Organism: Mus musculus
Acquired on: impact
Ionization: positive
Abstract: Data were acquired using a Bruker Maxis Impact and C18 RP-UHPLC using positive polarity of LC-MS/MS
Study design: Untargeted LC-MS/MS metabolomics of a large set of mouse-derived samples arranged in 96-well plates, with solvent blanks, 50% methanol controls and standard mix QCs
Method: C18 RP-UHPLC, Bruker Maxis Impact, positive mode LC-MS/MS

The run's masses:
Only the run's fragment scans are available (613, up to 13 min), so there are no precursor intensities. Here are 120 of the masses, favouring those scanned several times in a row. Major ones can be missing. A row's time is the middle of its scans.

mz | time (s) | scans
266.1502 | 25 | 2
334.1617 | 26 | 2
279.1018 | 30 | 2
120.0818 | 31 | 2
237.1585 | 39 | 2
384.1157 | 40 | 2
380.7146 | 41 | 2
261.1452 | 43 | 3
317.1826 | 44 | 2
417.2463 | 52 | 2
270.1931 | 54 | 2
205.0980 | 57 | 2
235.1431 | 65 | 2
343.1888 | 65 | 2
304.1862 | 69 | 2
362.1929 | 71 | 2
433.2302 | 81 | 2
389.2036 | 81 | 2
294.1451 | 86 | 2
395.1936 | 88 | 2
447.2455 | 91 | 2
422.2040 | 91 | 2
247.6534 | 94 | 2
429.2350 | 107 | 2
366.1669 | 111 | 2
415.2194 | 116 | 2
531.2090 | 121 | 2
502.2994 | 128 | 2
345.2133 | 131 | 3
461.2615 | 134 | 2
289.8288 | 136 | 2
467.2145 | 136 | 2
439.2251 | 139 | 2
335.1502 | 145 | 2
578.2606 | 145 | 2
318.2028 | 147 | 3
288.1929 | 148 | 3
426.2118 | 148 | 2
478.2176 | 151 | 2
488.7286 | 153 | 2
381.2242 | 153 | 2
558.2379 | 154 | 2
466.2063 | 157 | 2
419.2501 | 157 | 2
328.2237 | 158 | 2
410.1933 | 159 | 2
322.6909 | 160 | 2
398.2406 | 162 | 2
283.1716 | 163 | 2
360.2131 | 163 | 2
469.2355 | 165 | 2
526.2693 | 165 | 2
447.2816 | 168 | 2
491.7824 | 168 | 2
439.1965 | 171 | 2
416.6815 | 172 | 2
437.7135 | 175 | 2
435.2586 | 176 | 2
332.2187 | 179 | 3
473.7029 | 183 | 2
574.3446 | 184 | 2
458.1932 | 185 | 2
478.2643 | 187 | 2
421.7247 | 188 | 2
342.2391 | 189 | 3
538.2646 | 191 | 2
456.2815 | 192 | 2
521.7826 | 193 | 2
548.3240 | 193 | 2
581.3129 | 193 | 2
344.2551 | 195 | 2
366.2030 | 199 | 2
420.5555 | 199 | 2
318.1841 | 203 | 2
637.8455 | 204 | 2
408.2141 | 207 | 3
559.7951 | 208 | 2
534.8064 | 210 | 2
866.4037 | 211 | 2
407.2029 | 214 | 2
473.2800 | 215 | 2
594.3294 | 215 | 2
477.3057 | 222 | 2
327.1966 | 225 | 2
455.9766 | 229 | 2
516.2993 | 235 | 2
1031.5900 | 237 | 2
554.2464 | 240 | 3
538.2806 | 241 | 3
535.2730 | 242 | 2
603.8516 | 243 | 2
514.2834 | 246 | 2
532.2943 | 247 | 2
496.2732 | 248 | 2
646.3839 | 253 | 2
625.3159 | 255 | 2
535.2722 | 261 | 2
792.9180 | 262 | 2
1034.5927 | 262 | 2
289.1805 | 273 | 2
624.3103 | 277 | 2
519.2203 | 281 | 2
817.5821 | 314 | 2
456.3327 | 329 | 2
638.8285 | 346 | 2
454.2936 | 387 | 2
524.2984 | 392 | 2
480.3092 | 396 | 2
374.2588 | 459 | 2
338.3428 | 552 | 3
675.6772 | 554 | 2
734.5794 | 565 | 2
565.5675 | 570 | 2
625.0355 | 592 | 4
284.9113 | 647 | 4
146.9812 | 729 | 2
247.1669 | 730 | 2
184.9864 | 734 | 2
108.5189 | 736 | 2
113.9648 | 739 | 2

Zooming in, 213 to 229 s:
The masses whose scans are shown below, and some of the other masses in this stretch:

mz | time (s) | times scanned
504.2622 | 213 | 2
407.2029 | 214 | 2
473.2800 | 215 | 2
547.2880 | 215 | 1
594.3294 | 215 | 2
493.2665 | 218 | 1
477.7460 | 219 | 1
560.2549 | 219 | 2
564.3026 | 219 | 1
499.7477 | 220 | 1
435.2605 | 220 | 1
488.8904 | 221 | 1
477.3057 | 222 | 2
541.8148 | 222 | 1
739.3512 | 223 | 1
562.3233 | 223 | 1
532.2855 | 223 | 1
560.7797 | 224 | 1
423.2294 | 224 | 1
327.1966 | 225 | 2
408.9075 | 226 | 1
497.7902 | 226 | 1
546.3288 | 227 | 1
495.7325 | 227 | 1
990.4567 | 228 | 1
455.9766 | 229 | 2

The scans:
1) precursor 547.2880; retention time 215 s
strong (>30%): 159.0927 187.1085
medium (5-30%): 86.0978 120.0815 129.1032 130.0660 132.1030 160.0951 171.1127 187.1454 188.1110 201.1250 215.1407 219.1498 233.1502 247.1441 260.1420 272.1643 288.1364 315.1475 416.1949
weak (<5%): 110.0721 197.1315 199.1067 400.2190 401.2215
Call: C26H39N6O7+; most likely C26H38N6O7 as [M+H]+. No structure assigned.
Fragment ions:
- 110.0721: C5H8N3+
- 130.0660: C9H8N+
- 132.1030: C6H14NO2+
- 159.0927: C10H11N2+
- 171.1127: C8H15N2O2+
- 187.1085: C8H15N2O3+
- 187.1454: C9H19N2O2+
- 201.1250: C9H17N2O3+
- 215.1407: C10H19N2O3+
- 219.1498: C13H19N2O+
- 233.1502: C10H21N2O4+
- 247.1441: C14H19N2O2+
- 288.1364: C15H18N3O3+
- 315.1475: C16H19N4O3+
- 400.2190: C17H30N5O6+
- 416.1949: C20H26N5O5+

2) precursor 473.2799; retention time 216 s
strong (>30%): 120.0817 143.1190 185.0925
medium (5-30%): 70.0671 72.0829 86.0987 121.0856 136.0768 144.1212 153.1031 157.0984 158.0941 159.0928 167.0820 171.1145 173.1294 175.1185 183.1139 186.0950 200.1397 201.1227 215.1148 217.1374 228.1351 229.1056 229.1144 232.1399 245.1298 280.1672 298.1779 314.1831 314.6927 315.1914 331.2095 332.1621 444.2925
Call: C22H41N4O5S+; most likely C22H40N4O5S as [M+H]+. No structure assigned. A better scan would help confirm this.
Fragment ions:
- 143.1190: C7H15N2O+
- 153.1031: C8H13N2O+
- 157.0984: C7H13N2O2+
- 159.0928: C10H11N2+
- 167.0820: C8H11N2O2+
- 173.1294: C8H17N2O2+
- 183.1139: C9H15N2O2+
- 185.0925: C8H13N2O3+
- 200.1397: C9H18N3O2+
- 215.1148: C8H15N4O3+
- 217.1374: C10H21N2OS+
- 228.1351: C10H18N3O3+
- 229.1056: C15H17S+
- 245.1298: C14H17N2O2+
- 280.1672: C14H22N3O3+
- 298.1779: C14H24N3O4+

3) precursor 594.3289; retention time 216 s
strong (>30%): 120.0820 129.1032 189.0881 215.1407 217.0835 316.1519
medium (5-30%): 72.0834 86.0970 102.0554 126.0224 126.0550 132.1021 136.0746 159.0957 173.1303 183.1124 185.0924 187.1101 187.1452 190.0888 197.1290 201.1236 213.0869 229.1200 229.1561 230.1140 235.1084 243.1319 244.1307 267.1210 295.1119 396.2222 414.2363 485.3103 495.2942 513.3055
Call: Low-mass fragments fit 102.0554 C4H8NO2+, 86.0970 C5H12N+. No confident formula. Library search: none.

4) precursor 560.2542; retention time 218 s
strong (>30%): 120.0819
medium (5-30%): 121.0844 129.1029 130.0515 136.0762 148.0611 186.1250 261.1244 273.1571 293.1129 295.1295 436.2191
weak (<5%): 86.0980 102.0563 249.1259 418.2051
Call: No confident formula. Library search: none.

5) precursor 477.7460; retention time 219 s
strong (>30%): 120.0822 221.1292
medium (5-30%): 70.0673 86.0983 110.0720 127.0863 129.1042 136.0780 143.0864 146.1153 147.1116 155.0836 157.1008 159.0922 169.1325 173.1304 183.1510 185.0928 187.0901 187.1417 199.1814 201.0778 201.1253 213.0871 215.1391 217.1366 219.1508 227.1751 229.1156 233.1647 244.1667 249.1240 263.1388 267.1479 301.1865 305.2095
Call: Low-mass fragments fit 159.0922 C10H11N2+, 143.0864 C11H11+. No confident formula. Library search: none.

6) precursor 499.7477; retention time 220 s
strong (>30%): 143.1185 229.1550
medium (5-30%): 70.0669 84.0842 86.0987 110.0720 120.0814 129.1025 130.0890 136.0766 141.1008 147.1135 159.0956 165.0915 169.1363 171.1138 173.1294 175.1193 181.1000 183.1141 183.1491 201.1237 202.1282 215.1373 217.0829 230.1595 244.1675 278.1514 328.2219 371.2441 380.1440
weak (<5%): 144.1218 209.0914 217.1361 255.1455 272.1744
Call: Low-mass fragments fit 147.1135 C6H15N2O2+, 143.1185 C7H15N2O+. No confident formula. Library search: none.

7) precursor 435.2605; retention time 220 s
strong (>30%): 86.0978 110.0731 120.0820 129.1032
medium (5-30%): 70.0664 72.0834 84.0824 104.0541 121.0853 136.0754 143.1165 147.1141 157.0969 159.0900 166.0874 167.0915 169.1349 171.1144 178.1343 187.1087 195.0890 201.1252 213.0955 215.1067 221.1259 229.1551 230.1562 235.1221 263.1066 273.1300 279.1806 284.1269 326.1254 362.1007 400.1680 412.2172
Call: Best ion formula, uncertain: C22H35N4O5+.
Fragment ions:
- 70.0664: C4H8N+
- 147.1141: C6H15N2O2+
- 157.0969: C7H13N2O2+
- 166.0874: C9H12NO2+
- 169.1349: C9H17N2O+
- 171.1144: C8H15N2O2+
- 178.1343: C10H16N3+
- 187.1087: C8H15N2O3+
- 195.0890: C8H11N4O2+
- 215.1067: C14H15O2+
- 221.1259: C7H17N4O4+
- 229.1551: C11H21N2O3+

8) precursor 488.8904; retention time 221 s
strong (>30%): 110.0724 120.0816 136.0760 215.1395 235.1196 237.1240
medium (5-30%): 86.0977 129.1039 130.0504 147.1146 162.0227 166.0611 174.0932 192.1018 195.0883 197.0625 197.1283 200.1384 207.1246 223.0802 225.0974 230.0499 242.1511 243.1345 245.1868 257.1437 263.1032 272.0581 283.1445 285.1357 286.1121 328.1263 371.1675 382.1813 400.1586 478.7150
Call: Low-mass fragments fit 130.0504 C5H8NO3+. No confident formula. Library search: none.

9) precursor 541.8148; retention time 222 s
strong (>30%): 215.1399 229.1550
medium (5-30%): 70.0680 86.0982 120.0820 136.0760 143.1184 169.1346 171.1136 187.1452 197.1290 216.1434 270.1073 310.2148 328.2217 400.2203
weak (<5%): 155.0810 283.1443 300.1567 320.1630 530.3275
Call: Low-mass fragments fit 171.1136 C8H15N2O2+, 169.1346 C9H17N2O+, 143.1184 C7H15N2O+. No confident formula. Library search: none.

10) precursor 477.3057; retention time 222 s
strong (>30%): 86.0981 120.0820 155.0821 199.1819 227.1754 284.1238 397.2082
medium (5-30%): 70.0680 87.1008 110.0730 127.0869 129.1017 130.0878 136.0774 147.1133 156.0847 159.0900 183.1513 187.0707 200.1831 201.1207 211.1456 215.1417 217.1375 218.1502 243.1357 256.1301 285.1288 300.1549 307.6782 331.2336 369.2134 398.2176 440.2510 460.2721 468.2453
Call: C23H42N4NaO5+; most likely C23H42N4O5 as [M+Na]+. No structure assigned. This ion alone may not settle the call.
Fragment ions:
- 127.0869: C6H11N2O+
- 147.1133: C6H15N2O2+
- 155.0821: C7H11N2O2+
- 159.0900: C8H12N2Na+
- 199.1819: C11H23N2O+
- 201.1207: C7H18N2NaO3+
- 215.1417: C13H20NaO+
- 218.1502: C9H20N3O3+
- 227.1754: C12H23N2O2+
- 256.1301: C11H18N3O4+
- 300.1549: C11H23N3NaO5+

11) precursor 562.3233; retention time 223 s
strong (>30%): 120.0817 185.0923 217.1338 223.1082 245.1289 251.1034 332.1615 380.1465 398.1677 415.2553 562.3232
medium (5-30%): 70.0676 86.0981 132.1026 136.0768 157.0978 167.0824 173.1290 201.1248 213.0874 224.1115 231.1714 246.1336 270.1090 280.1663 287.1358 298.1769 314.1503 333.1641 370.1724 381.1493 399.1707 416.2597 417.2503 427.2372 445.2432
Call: C28H44N5O7+; most likely C28H43N5O7 as [M+H]+. No structure assigned. A better scan would help confirm this.
Fragment ions:
- 132.1026: C6H14NO2+
- 157.0978: C7H13N2O2+
- 167.0824: C8H11N2O2+
- 173.1290: C8H17N2O2+
- 185.0923: C8H13N2O3+
- 201.1248: C9H17N2O3+
- 213.0874: C9H13N2O4+
- 217.1338: C13H17N2O+
- 223.1082: C11H15N2O3+
- 231.1714: C11H23N2O3+
- 245.1289: C14H17N2O2+
- 251.1034: C12H15N2O4+
- 270.1090: C11H16N3O5+
- 280.1663: C14H22N3O3+
- 287.1358: C11H19N4O5+
- 298.1769: C14H24N3O4+
- 314.1503: C17H20N3O3+
- 332.1615: C17H22N3O4+
- 370.1724: C15H24N5O6+
- 380.1465: C17H22N3O7+
- 398.1677: C16H24N5O7+
- 415.2553: C19H35N4O6+
- 417.2503: C22H33N4O4+
- 562.3232: C28H44N5O7+ precursor

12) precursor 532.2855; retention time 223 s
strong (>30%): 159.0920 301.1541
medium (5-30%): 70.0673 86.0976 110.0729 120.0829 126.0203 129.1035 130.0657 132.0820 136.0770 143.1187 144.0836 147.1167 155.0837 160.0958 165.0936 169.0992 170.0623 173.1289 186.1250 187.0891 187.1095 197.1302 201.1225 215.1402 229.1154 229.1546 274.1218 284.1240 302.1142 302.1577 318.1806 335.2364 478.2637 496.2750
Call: Low-mass fragments fit 159.0920 C10H11N2+, 147.1167 C11H15+, 143.1187 C7H15N2O+, 132.0820 C9H10N+, 130.0657 C9H8N+, 86.0976 C5H12N+. No confident formula. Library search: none.

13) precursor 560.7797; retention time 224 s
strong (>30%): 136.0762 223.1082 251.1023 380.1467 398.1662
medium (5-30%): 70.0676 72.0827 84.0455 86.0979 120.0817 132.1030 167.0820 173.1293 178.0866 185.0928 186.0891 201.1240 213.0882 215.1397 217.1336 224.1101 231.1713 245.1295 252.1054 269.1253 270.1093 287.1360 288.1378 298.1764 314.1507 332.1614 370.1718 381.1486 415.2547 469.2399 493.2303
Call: Low-mass fragments fit 173.1293 C8H17N2O2+, 132.1030 C6H14NO2+, 84.0455 C4H6NO+. No confident formula. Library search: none.

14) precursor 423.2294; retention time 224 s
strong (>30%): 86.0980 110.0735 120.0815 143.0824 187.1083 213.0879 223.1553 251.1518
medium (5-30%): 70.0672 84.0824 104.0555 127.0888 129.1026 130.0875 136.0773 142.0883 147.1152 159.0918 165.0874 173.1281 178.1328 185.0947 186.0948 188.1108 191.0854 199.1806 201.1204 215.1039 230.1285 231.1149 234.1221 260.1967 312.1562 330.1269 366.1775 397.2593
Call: Low-mass fragments fit 159.0918 C10H11N2+, 143.0824 C6H11N2O2+, 130.0875 C6H12NO2+. No confident formula. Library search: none.

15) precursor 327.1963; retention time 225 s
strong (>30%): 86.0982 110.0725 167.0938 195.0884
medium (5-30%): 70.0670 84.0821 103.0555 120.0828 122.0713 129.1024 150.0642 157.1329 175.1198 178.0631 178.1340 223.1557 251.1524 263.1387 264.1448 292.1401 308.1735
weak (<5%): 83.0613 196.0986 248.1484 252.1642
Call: Low-mass fragments fit 122.0713 C6H8N3+, 103.0555 C8H7+. No confident formula. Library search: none.

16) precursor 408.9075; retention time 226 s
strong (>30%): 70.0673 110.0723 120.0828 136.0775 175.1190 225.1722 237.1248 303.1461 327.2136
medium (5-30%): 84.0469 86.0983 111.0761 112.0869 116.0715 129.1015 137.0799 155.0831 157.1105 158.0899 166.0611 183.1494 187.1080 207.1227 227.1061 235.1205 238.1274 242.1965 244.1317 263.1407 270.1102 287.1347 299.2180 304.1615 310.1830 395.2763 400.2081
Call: Low-mass fragments fit 116.0715 C5H10NO2+, 112.0869 C5H10N3+. No confident formula. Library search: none.

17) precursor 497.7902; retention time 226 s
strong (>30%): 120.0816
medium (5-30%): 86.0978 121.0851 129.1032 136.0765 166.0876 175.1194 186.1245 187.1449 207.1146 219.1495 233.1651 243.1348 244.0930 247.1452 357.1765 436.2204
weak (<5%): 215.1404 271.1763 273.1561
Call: Low-mass fragments fit 166.0876 C9H12NO2+. No confident formula. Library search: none.

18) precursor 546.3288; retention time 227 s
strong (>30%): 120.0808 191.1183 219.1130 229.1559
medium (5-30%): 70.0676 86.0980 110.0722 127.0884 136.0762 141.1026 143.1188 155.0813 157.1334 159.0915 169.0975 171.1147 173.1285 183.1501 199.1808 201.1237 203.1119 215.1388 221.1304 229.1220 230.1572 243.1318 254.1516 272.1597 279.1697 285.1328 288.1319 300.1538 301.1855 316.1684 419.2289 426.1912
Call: C28H44N5O6+; most likely C28H43N5O6 as [M+H]+. No structure assigned.
Fragment ions:
- 110.0722: C5H8N3+
- 141.1026: C7H13N2O+
- 143.1188: C7H15N2O+
- 155.0813: C7H11N2O2+
- 157.1334: C8H17N2O+
- 159.0915: C10H11N2+
- 169.0975: C8H13N2O2+
- 173.1285: C8H17N2O2+
- 183.1501: C10H19N2O+
- 191.1183: C11H15N2O+
- 199.1808: C11H23N2O+
- 201.1237: C9H17N2O3+
- 219.1130: C12H15N2O2+
- 221.1304: C12H17N2O2+
- 229.1559: C11H21N2O3+
- 243.1318: C6H19N4O6+
- 254.1516: C12H20N3O3+
- 288.1319: C10H18N5O5+
- 419.2289: C21H31N4O5+

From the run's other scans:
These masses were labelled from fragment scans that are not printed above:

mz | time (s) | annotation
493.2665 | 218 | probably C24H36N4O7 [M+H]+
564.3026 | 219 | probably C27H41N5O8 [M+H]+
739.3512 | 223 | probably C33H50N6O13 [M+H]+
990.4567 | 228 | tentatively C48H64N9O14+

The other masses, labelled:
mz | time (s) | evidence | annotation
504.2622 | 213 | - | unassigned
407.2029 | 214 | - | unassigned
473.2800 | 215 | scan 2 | probably C22H40N4O5S [M+H]+
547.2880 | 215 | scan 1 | probably C26H38N6O7 [M+H]+
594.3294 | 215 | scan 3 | unassigned
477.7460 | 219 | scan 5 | unassigned
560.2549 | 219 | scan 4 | unassigned
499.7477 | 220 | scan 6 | unassigned
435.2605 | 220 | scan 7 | tentatively C22H35N4O5+
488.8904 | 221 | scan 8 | unassigned
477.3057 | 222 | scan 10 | probably C23H42N4O5 [M+Na]+
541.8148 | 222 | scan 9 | unassigned
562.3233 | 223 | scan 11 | probably C28H43N5O7 [M+H]+
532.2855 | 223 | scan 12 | unassigned
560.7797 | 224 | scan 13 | unassigned
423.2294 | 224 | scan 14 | unassigned
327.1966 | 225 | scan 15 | unassigned
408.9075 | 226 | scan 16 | unassigned
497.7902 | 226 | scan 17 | unassigned
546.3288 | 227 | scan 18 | probably C28H43N5O6 [M+H]+
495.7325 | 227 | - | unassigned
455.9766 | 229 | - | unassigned